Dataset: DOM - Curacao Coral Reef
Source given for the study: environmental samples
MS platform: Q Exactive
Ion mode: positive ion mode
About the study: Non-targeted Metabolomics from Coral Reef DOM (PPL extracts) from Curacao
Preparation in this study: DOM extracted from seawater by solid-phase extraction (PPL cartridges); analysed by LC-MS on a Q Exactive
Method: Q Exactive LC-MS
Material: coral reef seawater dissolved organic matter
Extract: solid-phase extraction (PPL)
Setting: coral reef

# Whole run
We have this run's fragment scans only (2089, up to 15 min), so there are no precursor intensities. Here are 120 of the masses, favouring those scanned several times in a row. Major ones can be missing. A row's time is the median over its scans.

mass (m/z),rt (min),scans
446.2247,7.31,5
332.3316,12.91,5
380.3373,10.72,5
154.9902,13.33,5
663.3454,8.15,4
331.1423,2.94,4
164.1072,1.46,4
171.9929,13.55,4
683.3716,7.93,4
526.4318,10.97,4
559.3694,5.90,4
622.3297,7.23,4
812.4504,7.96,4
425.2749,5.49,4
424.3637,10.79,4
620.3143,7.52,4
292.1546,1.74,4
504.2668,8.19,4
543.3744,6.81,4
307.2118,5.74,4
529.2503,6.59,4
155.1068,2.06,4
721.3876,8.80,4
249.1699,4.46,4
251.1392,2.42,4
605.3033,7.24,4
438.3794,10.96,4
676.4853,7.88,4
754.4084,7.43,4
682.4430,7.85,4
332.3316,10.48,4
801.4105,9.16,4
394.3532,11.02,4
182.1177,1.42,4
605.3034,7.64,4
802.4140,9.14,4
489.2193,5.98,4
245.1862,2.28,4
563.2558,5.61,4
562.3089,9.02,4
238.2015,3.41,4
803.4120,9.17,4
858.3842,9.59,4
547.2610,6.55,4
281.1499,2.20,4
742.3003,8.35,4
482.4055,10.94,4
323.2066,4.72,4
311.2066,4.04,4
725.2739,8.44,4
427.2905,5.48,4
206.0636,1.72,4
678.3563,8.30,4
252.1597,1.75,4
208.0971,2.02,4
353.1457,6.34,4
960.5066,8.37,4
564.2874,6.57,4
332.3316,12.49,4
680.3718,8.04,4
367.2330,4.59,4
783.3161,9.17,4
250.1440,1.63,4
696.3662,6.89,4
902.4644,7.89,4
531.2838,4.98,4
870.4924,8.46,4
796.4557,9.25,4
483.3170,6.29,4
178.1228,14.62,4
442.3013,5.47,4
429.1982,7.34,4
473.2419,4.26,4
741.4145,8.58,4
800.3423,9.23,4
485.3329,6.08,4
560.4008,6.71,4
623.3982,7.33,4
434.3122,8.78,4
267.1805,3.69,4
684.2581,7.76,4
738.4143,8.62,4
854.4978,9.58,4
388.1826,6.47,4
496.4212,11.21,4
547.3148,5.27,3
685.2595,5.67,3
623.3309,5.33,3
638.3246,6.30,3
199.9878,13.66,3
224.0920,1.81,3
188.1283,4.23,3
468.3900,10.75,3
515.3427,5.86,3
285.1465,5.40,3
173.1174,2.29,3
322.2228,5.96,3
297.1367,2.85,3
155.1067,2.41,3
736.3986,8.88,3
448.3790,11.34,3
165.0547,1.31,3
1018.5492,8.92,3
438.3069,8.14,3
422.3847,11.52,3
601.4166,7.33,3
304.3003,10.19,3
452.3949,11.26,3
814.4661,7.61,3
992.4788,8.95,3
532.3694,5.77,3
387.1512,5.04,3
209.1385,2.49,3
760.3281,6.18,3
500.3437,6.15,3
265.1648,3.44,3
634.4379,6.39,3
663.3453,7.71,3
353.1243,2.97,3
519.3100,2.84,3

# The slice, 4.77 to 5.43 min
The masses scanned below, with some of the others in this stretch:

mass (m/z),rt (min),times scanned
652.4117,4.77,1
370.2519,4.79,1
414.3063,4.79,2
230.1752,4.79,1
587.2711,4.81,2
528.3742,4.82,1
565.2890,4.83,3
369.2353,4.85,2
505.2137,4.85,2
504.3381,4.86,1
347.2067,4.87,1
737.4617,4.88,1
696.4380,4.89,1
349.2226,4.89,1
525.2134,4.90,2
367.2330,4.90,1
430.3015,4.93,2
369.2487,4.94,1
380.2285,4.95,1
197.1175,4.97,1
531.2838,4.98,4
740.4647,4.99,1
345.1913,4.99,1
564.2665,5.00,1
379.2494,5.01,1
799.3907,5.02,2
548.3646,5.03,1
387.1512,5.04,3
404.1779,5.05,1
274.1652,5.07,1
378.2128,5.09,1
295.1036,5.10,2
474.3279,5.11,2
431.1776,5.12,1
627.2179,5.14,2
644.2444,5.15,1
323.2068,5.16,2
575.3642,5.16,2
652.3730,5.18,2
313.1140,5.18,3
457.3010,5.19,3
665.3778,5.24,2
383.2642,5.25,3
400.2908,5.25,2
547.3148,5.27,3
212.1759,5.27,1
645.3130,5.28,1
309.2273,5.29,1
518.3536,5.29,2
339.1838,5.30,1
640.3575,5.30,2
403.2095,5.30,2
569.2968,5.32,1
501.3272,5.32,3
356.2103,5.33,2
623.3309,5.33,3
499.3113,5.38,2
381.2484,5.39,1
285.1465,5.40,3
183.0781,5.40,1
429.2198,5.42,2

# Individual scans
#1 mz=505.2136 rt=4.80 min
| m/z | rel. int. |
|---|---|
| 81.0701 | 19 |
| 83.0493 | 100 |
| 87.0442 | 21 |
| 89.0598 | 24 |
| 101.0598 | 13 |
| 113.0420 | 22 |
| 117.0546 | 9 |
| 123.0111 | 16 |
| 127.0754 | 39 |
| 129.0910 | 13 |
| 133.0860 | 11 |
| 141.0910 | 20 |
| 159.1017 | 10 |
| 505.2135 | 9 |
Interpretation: Formula candidates: C20H41O10S2+ 0.76. If right, neutral C20H40O10S2, [M+H]+. If C20H41O10S2+: peaks explained: 159.1017 C8H15O3+, 141.0910 C8H13O2+, 133.0860 C6H13O3+, 129.0910 C7H13O2+, 127.0754 C7H11O2+, 123.0111 C3H7O3S+, 117.0546 C5H9O3+, 113.0420 C6H9S+, 101.0598 C5H9O2+, 89.0598 C4H9O2+, 87.0442 C4H7O2+, 83.0493 C5H7O+, 81.0701 C6H9+.

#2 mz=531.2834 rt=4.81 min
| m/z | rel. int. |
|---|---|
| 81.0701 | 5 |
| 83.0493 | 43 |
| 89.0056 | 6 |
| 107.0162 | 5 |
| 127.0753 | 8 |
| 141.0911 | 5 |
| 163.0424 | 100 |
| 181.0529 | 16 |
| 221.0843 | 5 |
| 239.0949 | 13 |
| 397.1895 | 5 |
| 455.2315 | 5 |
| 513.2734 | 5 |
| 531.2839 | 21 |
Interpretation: Formula candidates: C23H47O11S+ 0.88. If right, neutral C23H46O11S, [M+H]+. If C23H47O11S+: fragment formulas: 513.2734 C23H45O10S+, 455.2315 C20H39O9S+, 397.1895 C17H33O8S+, 239.0949 C9H19O5S+, 221.0843 C9H17O4S+, 181.0529 C6H13O4S+, 163.0424 C6H11O3S+, 141.0911 C8H13O2+, 127.0753 C7H11O2+, 107.0162 C3H7O2S+, 89.0056 C3H5OS+, 83.0493 C5H7O+, 81.0701 C6H9+.

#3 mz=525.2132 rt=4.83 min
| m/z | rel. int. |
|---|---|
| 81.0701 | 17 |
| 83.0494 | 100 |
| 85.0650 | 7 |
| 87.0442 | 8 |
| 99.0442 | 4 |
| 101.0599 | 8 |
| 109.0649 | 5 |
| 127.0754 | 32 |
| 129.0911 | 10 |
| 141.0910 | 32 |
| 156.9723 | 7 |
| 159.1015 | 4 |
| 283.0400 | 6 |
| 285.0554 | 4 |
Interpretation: Formula candidates: C29H33O9+ 0.76. If C29H33O9+: peaks explained: 141.0910 C8H13O2+, 129.0911 C7H13O2+, 127.0754 C7H11O2+, 109.0649 C7H9O+, 101.0599 C5H9O2+, 87.0442 C4H7O2+, 85.0650 C5H9O+, 83.0494 C5H7O+, 81.0701 C6H9+.

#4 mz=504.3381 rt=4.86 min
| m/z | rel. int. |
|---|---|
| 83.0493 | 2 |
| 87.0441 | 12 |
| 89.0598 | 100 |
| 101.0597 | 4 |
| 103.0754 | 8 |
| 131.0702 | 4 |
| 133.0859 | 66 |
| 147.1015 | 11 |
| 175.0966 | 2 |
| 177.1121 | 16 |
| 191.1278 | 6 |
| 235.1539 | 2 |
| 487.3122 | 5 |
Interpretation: Tentatively CCOCCOCCOCCOCCOCCOCCOCCOCCOCCOCCO (C22H46O11, [M+NH4]+). (p = 0.62). Class: Organooxygen compounds.
Candidates for C22H46O11 [M+NH4]+, with the chance of each: CCOCCOCCOCCOCCOCCOCCOCCOCCOCCOCCO 62%; OCCOCCOCCOCCOCCCCOCCOCCOCCOCCOCCO 3%; none of these 35%
Fragment ions: m/z 87.0441 C4H7O2+; m/z 89.0598 C4H9O2+; m/z 101.0597 C5H9O2+; m/z 103.0754 C5H11O2+; m/z 133.0859 C6H13O3+; m/z 147.1015 C7H15O3+; m/z 177.1121 C8H17O4+; m/z 191.1278 C9H19O4+; m/z 487.3122 C22H47O11+ (loss of NH3)

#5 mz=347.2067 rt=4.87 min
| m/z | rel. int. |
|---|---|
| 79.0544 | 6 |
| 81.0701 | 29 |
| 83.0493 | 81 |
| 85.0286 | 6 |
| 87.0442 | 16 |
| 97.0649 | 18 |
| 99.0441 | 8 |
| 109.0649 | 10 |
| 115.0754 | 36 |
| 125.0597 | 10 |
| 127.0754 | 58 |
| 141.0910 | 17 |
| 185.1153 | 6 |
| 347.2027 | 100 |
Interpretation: Formula candidates: C17H31O7+ 0.83. If right, neutral C17H30O7, [M+H]+. If C17H31O7+: fragments: 141.0910 C8H13O2+, 127.0754 C7H11O2+, 125.0597 C7H9O2+, 115.0754 C6H11O2+, 109.0649 C7H9O+, 99.0441 C5H7O2+, 97.0649 C6H9O+, 87.0442 C4H7O2+, 85.0286 C4H5O2+, 83.0493 C5H7O+, 81.0701 C6H9+, 79.0544 C6H7+.

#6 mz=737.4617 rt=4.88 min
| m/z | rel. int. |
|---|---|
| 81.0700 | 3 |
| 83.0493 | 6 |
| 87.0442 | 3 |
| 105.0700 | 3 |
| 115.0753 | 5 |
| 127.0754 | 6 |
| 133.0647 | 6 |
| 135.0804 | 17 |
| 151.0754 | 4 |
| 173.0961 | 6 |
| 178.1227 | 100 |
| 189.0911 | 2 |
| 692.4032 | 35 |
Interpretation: Tentative composition C32H69N2O16+. Another ion of the same compound would help confirm this. (p = 0.62).
Fragment ions: m/z 83.0493 C5H7O+; m/z 115.0753 C6H11O2+; m/z 127.0754 C7H11O2+; m/z 133.0647 C9H9O+; m/z 135.0804 C9H11O+; m/z 173.0961 C12H13O+; m/z 178.1227 C11H16NO+

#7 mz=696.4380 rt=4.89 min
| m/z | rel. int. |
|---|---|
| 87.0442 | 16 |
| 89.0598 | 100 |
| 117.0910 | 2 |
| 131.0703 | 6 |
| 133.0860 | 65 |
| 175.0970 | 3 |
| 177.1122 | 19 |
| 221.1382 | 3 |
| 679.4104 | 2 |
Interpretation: [M+NH4]+ of C30H62O16, probably HO-PEG15-OH, OCCOCCOCCOCCOCCOCCOCCOCCOCCOCCOCCOCCOCCOCCOCCO. (p = 0.89).
Candidates for C30H62O16 [M+NH4]+, with the chance of each: HO-PEG15-OH, OCCOCCOCCOCCOCCOCCOCCOCCOCCOCCOCCOCCOCCOCCOCCO 89%; none of these 11%
Fragment ions: m/z 87.0442 C4H7O2+; m/z 89.0598 C4H9O2+; m/z 131.0703 C6H11O3+; m/z 133.0860 C6H13O3+; m/z 177.1122 C8H17O4+

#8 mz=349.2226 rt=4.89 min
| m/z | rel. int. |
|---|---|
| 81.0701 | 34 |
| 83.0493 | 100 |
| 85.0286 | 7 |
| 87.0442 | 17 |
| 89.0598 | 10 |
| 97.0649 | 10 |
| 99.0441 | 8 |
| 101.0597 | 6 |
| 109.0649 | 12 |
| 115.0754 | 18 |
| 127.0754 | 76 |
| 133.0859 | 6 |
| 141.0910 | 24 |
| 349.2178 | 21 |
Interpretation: Composition C17H33O7+; not identified further. (p = 0.91).
Fragment ions: m/z 81.0701 C6H9+; m/z 83.0493 C5H7O+; m/z 85.0286 C4H5O2+; m/z 87.0442 C4H7O2+; m/z 89.0598 C4H9O2+; m/z 97.0649 C6H9O+; m/z 99.0441 C5H7O2+; m/z 101.0597 C5H9O2+; m/z 109.0649 C7H9O+; m/z 115.0754 C6H11O2+; m/z 127.0754 C7H11O2+; m/z 133.0859 C6H13O3+; m/z 141.0910 C8H13O2+

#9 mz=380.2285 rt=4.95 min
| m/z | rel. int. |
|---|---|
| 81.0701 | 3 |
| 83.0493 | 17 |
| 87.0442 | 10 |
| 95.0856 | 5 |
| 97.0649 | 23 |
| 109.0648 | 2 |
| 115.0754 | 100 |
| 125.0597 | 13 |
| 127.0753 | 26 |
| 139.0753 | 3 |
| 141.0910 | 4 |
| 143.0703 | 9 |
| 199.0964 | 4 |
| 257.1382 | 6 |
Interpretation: C17H34NO8+; most likely C17H30O8 as [M+NH4]+. No structure assigned. (p = 0.83).
Fragment ions: m/z 83.0493 C5H7O+; m/z 87.0442 C4H7O2+; m/z 95.0856 C7H11+; m/z 97.0649 C6H9O+; m/z 115.0754 C6H11O2+; m/z 125.0597 C7H9O2+; m/z 127.0753 C7H11O2+; m/z 143.0703 C7H11O3+

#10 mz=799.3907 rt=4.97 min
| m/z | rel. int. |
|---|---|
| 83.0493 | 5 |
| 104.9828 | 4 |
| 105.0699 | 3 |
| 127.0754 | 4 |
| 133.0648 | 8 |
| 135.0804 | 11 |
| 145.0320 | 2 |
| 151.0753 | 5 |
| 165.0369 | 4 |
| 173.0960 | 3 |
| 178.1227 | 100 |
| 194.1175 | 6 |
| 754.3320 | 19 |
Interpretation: Mass differences fit C2H7N to 754.3320. Small ions: 135.0804 C9H11O+.

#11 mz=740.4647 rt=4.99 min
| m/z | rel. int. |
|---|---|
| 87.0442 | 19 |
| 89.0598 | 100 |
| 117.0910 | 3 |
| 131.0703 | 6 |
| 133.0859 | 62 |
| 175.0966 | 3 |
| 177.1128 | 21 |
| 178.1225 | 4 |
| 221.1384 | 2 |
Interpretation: [M+NH4]+ of C32H66O17, probably HO-PEG16-OH, OCCOCCOCCOCCOCCOCCOCCOCCOCCOCCOCCOCCOCCOCCOCCOCCO. (p = 0.83).
Candidates for C32H66O17 [M+NH4]+, with the chance of each: HO-PEG16-OH, OCCOCCOCCOCCOCCOCCOCCOCCOCCOCCOCCOCCOCCOCCOCCOCCO 83%; none of these 17%
Fragment ions: m/z 87.0442 C4H7O2+; m/z 89.0598 C4H9O2+; m/z 131.0703 C6H11O3+; m/z 133.0859 C6H13O3+; m/z 177.1128 C8H17O4+; m/z 178.1225 C11H16NO+

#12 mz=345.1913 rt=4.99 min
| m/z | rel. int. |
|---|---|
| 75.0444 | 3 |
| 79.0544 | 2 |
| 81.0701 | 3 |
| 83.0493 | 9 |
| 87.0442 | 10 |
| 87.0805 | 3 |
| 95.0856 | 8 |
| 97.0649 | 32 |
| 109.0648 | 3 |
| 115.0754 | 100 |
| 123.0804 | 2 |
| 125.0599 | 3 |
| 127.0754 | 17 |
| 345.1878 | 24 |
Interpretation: Appears at about the same time as scan 9, and the two masses fit one molecule, C17H30O8, as [M+NH4]+ there and [M+H-H2O]+ here. The ion is then C17H29O7+.
Fragment ions: m/z 83.0493 C5H7O+; m/z 87.0442 C4H7O2+; m/z 95.0856 C7H11+; m/z 97.0649 C6H9O+; m/z 115.0754 C6H11O2+; m/z 127.0754 C7H11O2+; m/z 345.1878 C17H29O7+ (precursor)

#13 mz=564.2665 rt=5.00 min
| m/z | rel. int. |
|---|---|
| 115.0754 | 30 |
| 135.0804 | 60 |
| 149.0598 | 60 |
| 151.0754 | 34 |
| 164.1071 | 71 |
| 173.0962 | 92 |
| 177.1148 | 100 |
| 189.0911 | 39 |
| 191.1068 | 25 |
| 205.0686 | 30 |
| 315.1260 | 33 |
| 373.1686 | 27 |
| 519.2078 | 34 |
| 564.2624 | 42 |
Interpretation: Formula candidates: C26H46NO8S2+ 0.70. If right, neutral C26H45NO8S2, [M+H]+. If C26H46NO8S2+: assigned ions: 519.2078 C24H39O8S2+, 373.1686 C18H29O6S+, 315.1260 C15H23O5S+, 205.0686 C12H13OS+, 191.1068 C12H15O2+, 189.0911 C12H13O2+, 173.0962 C12H13O+, 164.1071 C10H14NO+, 151.0754 C9H11O2+, 149.0598 C9H9O2+, 135.0804 C9H11O+, 115.0754 C6H11O2+. Mass differences fit C2H7N to 519.2078.

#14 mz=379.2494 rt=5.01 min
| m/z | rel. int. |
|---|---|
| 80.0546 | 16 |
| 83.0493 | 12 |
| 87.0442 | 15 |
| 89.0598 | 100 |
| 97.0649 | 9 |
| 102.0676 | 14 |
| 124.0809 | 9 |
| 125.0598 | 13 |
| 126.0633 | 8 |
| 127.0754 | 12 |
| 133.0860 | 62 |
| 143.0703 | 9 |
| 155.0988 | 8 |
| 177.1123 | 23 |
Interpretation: Tentative composition C22H35O5+. (p = 0.76).
Fragment ions: m/z 83.0493 C5H7O+; m/z 87.0442 C4H7O2+; m/z 97.0649 C6H9O+; m/z 125.0598 C7H9O2+; m/z 127.0754 C7H11O2+; m/z 143.0703 C7H11O3+

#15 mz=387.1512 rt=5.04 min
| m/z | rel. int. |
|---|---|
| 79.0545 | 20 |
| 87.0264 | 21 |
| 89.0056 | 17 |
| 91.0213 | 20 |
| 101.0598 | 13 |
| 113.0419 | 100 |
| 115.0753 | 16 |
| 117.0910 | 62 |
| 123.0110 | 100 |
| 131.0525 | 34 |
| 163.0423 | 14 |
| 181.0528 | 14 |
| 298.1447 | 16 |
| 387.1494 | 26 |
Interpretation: Formula candidates: C18H28ClN2O3S+ 0.12. Small ions: 117.0910 C6H13O2+, 115.0753 C6H11O2+, 101.0598 C5H9O2+, 79.0545 C6H7+.

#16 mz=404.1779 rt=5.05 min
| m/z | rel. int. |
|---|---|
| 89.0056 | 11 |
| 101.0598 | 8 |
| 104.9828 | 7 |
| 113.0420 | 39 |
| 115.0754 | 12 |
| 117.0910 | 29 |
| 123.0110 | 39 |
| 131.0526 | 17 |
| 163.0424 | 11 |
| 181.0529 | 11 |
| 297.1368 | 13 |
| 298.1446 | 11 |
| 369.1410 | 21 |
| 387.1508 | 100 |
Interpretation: Mass differences fit NH3 to 387.1508, H2O + NH3 to 369.1410. Small ions: 117.0910 C6H13O2+, 115.0754 C6H11O2+, 101.0598 C5H9O2+.

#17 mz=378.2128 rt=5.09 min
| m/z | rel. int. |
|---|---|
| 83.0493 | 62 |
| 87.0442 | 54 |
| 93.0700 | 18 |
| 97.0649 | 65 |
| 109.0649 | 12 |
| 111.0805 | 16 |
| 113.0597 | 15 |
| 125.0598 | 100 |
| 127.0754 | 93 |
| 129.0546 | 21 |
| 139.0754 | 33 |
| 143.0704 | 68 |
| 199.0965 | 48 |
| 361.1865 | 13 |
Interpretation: [M+NH4]+ of C17H28O8; a weak lead is C(OCC(COCC1CO1)(COCC1CO1)COCC1CO1)C1CO1 or something close to it. (p = 0.51).
Candidates for C17H28O8 [M+NH4]+, with the chance of each: C(OCC(COCC1CO1)(COCC1CO1)COCC1CO1)C1CO1 18%; none of these 82%
Fragment ions: m/z 83.0493 C5H7O+; m/z 87.0442 C4H7O2+; m/z 93.0700 C7H9+; m/z 97.0649 C6H9O+; m/z 109.0649 C7H9O+; m/z 111.0805 C7H11O+; m/z 113.0597 C6H9O2+; m/z 125.0598 C7H9O2+; m/z 127.0754 C7H11O2+; m/z 129.0546 C6H9O3+; m/z 139.0754 C8H11O2+; m/z 143.0704 C7H11O3+; m/z 199.0965 C10H15O4+; m/z 361.1865 C17H29O8+ (loss of NH3)

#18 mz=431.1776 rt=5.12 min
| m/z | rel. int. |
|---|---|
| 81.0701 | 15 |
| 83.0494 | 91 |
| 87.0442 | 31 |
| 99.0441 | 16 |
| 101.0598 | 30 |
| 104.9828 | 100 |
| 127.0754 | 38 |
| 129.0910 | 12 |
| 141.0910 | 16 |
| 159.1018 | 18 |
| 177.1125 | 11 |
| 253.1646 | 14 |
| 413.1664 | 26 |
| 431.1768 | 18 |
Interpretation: Mass differences fit H2O to 413.1664. Small ions: 159.1018 C8H15O3+, 141.0910 C8H13O2+, 129.0910 C7H13O2+, 127.0754 C7H11O2+, 101.0598 C5H9O2+, 99.0441 C5H7O2+, 87.0442 C4H7O2+, 83.0494 C5H7O+, 81.0701 C6H9+.

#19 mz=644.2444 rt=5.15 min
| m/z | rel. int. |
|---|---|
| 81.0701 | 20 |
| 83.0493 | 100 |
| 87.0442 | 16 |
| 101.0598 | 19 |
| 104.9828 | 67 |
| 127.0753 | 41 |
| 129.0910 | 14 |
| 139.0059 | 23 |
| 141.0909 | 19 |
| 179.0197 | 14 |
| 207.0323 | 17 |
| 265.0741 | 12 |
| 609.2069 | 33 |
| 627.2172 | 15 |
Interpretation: Mass differences fit NH3 to 627.2172, H2O + NH3 to 609.2069. Small ions: 141.0909 C8H13O2+, 129.0910 C7H13O2+, 127.0753 C7H11O2+, 101.0598 C5H9O2+, 87.0442 C4H7O2+, 83.0493 C5H7O+, 81.0701 C6H9+.

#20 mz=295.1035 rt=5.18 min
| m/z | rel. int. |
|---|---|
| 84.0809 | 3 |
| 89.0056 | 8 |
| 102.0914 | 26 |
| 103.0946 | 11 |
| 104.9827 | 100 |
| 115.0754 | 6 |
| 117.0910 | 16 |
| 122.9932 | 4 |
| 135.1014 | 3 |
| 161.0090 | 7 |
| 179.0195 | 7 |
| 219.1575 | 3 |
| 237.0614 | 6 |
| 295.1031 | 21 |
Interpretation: Composition C12H23O4S2+; not identified further. Another ion of the same compound would help confirm this. (p = 0.93).
Fragment ions: m/z 89.0056 C3H5OS+; m/z 104.9827 C3H5S2+; m/z 115.0754 C6H11O2+; m/z 117.0910 C6H13O2+; m/z 122.9932 C3H7OS2+; m/z 161.0090 C6H9OS2+; m/z 179.0195 C6H11O2S2+; m/z 237.0614 C9H17O3S2+ (loss of C3H6O); m/z 295.1031 C12H23O4S2+ (precursor)

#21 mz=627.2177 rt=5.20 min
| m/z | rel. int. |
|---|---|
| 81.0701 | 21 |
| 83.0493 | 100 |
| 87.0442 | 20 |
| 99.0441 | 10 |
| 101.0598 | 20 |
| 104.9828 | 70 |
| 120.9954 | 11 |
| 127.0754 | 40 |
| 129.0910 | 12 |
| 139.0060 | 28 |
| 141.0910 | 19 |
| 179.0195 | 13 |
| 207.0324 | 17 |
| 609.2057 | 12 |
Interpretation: Mass differences fit H2O to 609.2057. Small ions: 141.0910 C8H13O2+, 129.0910 C7H13O2+, 127.0754 C7H11O2+, 101.0598 C5H9O2+, 99.0441 C5H7O2+, 87.0442 C4H7O2+, 83.0493 C5H7O+, 81.0701 C6H9+.

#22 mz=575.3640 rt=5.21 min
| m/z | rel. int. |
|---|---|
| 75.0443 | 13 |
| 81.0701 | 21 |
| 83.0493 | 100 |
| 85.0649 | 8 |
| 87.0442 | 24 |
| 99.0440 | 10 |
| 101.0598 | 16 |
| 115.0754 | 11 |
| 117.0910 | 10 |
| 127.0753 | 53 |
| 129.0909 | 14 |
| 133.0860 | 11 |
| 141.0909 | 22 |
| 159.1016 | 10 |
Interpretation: Composition C26H55O13+; not identified further. Another ion of the same compound would help confirm this. (p = 0.92).
Fragment ions: m/z 75.0443 C3H7O2+; m/z 81.0701 C6H9+; m/z 83.0493 C5H7O+; m/z 85.0649 C5H9O+; m/z 87.0442 C4H7O2+; m/z 99.0440 C5H7O2+; m/z 101.0598 C5H9O2+; m/z 115.0754 C6H11O2+; m/z 117.0910 C6H13O2+; m/z 127.0753 C7H11O2+; m/z 129.0909 C7H13O2+; m/z 133.0860 C6H13O3+; m/z 141.0909 C8H13O2+; m/z 159.1016 C8H15O3+

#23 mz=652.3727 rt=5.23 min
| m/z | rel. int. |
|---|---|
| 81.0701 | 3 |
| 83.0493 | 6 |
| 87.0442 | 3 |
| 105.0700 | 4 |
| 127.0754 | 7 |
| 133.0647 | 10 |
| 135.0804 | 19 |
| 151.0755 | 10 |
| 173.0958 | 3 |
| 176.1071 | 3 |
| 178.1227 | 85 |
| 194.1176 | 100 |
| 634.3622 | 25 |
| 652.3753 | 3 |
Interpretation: Formula candidates: C33H55N3O8P+ 0.11. Mass differences fit H2O to 634.3622. Small ions: 135.0804 C9H11O+, 127.0754 C7H11O2+, 83.0493 C5H7O+.

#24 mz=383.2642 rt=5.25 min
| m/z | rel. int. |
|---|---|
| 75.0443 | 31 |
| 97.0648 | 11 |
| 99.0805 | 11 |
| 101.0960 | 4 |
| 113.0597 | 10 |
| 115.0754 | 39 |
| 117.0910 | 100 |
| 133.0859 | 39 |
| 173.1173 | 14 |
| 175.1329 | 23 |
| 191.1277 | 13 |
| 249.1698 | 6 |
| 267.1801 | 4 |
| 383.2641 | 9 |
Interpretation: C18H39O8+; most likely C18H38O8 as [M+H]+. No structure assigned. (p = 0.99).
Fragment ions: m/z 75.0443 C3H7O2+; m/z 97.0648 C6H9O+; m/z 99.0805 C6H11O+; m/z 113.0597 C6H9O2+; m/z 115.0754 C6H11O2+; m/z 117.0910 C6H13O2+; m/z 133.0859 C6H13O3+; m/z 173.1173 C9H17O3+; m/z 175.1329 C9H19O3+; m/z 191.1277 C9H19O4+; m/z 249.1698 C12H25O5+; m/z 267.1801 C12H27O6+; m/z 383.2641 C18H39O8+ (precursor)

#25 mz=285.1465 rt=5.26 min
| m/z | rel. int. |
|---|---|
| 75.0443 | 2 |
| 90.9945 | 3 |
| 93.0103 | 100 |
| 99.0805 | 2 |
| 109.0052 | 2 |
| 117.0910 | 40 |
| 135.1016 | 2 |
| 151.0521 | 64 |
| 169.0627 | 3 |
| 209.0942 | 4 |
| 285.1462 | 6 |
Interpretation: Tentative composition C12H26ClO5+. (p = 0.58).
Candidates for C12H25ClO5 [M+H]+, with the chance of each: CC(CO)OCC(C)OCC(C)OCC(O)CCl (in silico) 5%; CC(O)COC(C)COC(C)COCC(O)CCl (in silico) 5%; none of these 90%
Fragment ions: m/z 93.0103 C3H6ClO+; m/z 117.0910 C6H13O2+; m/z 151.0521 C6H12ClO2+; m/z 209.0942 C9H18ClO3+ (loss of C3H8O2); m/z 285.1462 C12H26ClO5+ (precursor)

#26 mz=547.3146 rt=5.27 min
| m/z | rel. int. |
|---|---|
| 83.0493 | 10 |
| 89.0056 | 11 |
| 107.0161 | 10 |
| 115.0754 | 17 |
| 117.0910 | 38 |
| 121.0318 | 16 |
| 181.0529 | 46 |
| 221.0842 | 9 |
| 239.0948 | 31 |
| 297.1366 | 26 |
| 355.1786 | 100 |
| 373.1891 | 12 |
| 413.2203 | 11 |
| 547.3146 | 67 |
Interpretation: Formula candidates: C24H51O11S+ 0.15. Small ions: 117.0910 C6H13O2+, 115.0754 C6H11O2+, 83.0493 C5H7O+.

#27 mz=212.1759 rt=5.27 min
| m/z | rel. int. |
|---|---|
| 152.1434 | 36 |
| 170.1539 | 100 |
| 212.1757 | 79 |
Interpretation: C11H22N3O+; most likely C11H21N3O as [M+H]+. No structure assigned. (p = 0.82).
Fragment ions: m/z 152.1434 C10H18N+ (loss of CH4N2O); m/z 170.1539 C10H20NO+ (loss of CH2N2); m/z 212.1757 C11H22N3O+ (precursor)

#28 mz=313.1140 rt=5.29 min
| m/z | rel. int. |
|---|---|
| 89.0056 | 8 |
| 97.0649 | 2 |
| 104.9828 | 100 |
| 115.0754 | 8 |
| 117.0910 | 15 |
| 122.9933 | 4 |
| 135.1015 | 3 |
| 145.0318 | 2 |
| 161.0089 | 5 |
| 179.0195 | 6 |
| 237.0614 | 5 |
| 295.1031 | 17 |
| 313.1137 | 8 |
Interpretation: C12H25O5S2+; most likely C12H24O5S2 as [M+H]+. No structure assigned. (p = 0.95).
Fragment ions: m/z 89.0056 C3H5OS+; m/z 115.0754 C6H11O2+; m/z 117.0910 C6H13O2+; m/z 122.9933 C3H7OS2+; m/z 161.0089 C6H9OS2+; m/z 179.0195 C6H11O2S2+; m/z 237.0614 C9H17O3S2+ (loss of C3H8O2); m/z 295.1031 C12H23O4S2+ (loss of H2O); m/z 313.1137 C12H25O5S2+ (precursor)

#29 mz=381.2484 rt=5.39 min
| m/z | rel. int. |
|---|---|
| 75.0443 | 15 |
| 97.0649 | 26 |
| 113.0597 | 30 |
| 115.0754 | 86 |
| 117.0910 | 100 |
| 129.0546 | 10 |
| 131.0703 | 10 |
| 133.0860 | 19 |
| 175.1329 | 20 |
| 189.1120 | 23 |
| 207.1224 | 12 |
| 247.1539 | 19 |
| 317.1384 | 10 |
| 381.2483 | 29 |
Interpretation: C18H37O8+; most likely C18H36O8 as [M+H]+. No structure assigned. (p = 0.86).
Fragment ions: m/z 75.0443 C3H7O2+; m/z 97.0649 C6H9O+; m/z 113.0597 C6H9O2+; m/z 115.0754 C6H11O2+; m/z 117.0910 C6H13O2+; m/z 129.0546 C6H9O3+; m/z 131.0703 C6H11O3+; m/z 133.0860 C6H13O3+; m/z 175.1329 C9H19O3+; m/z 189.1120 C9H17O4+; m/z 207.1224 C9H19O5+; m/z 247.1539 C12H23O5+; m/z 381.2483 C18H37O8+ (precursor)

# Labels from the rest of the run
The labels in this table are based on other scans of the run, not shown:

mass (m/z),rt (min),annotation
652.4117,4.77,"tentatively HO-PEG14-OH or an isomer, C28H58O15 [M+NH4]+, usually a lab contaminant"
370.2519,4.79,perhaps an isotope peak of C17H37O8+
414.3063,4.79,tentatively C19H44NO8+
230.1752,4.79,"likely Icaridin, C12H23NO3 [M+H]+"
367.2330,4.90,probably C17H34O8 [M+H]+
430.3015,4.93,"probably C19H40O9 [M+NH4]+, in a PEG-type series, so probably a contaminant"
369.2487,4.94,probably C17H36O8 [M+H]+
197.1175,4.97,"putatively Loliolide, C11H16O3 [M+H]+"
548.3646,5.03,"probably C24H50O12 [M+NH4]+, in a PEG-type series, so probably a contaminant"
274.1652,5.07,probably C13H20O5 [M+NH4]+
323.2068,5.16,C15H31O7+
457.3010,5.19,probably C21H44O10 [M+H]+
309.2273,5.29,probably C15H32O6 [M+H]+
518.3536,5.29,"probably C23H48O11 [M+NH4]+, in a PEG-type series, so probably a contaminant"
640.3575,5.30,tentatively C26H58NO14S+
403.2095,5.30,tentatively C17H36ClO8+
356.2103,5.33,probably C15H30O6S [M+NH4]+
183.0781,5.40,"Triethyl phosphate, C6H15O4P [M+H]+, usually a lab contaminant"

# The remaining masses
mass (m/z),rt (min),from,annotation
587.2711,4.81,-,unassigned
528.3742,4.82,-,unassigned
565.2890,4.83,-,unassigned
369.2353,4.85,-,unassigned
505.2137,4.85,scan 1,unassigned
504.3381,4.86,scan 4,"tentatively CCOCCOCCOCCOCCOCCOCCOCCOCCOCCOCCO, C22H46O11 [M+NH4]+, usually a lab contaminant"
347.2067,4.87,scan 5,unassigned
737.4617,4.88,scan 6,tentatively C32H69N2O16+
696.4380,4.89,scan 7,"likely HO-PEG15-OH, C30H62O16 [M+NH4]+, usually a lab contaminant"
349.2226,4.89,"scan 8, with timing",probably [M+H-H2O]+ of the molecule that gives 367.2330 (C17H34O8)
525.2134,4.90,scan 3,unassigned
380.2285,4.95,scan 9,probably C17H30O8 [M+NH4]+
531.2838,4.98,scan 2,unassigned
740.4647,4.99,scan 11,"likely HO-PEG16-OH, C32H66O17 [M+NH4]+, usually a lab contaminant"
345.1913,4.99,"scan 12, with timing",probably [M+H-H2O]+ of the molecule that gives 380.2285 (C17H30O8)
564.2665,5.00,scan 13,unassigned
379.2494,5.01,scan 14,tentatively C22H35O5+
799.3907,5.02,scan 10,unassigned
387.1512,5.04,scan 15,unassigned
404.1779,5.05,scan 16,unassigned
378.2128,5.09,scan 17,"tentatively C(OCC(COCC1CO1)(COCC1CO1)COCC1CO1)C1CO1 or an isomer, C17H28O8 [M+NH4]+, usually a lab contaminant"
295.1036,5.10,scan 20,probably C12H23O4S2+
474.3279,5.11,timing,probably [M+NH4]+ of the molecule that gives 457.3010 (C21H44O10)
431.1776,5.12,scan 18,unassigned
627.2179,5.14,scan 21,unassigned
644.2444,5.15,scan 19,unassigned
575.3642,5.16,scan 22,probably C26H55O13+
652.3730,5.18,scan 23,unassigned
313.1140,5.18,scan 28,probably C12H24O5S2 [M+H]+
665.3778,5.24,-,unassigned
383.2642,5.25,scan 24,probably C18H38O8 [M+H]+
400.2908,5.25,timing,probably [M+NH4]+ of the molecule that gives 383.2642 (C18H38O8)
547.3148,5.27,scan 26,unassigned
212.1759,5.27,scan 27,probably C11H21N3O [M+H]+
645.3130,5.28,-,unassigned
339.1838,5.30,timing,probably [M+H]+ of the molecule that gives 356.2103 (C15H30O6S)
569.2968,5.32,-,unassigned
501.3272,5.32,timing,"probably [M+H]+ of the molecule that gives 518.3536 (C23H48O11), in a PEG-type series, so probably a contaminant"
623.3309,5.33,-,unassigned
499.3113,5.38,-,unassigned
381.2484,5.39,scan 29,probably C18H36O8 [M+H]+
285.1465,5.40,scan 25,tentatively C12H26ClO5+
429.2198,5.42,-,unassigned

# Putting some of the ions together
- At 4.90 min, 2 masses probably come from one molecule, C17H34O8: 367.2330 [M+H]+ and 349.2226 [M+H-H2O]+.
- At 4.95 min, 2 masses probably come from one molecule, C17H30O8: 380.2285 [M+NH4]+ and 345.1913 [M+H-H2O]+.
- At 5.19 min, 2 masses probably come from one molecule, C21H44O10: 457.3010 [M+H]+ and 474.3279 [M+NH4]+.
- At 5.25 min, 2 masses probably come from one molecule, C18H38O8: 383.2642 [M+H]+ and 400.2908 [M+NH4]+.
- At 5.29 min, 2 masses probably come from one molecule, C23H48O11, in a PEG-type series, so probably a contaminant: 518.3536 [M+NH4]+ and 501.3272 [M+H]+.
- At 5.33 min, 2 masses probably come from one molecule, C15H30O6S: 356.2103 [M+NH4]+ and 339.1838 [M+H]+.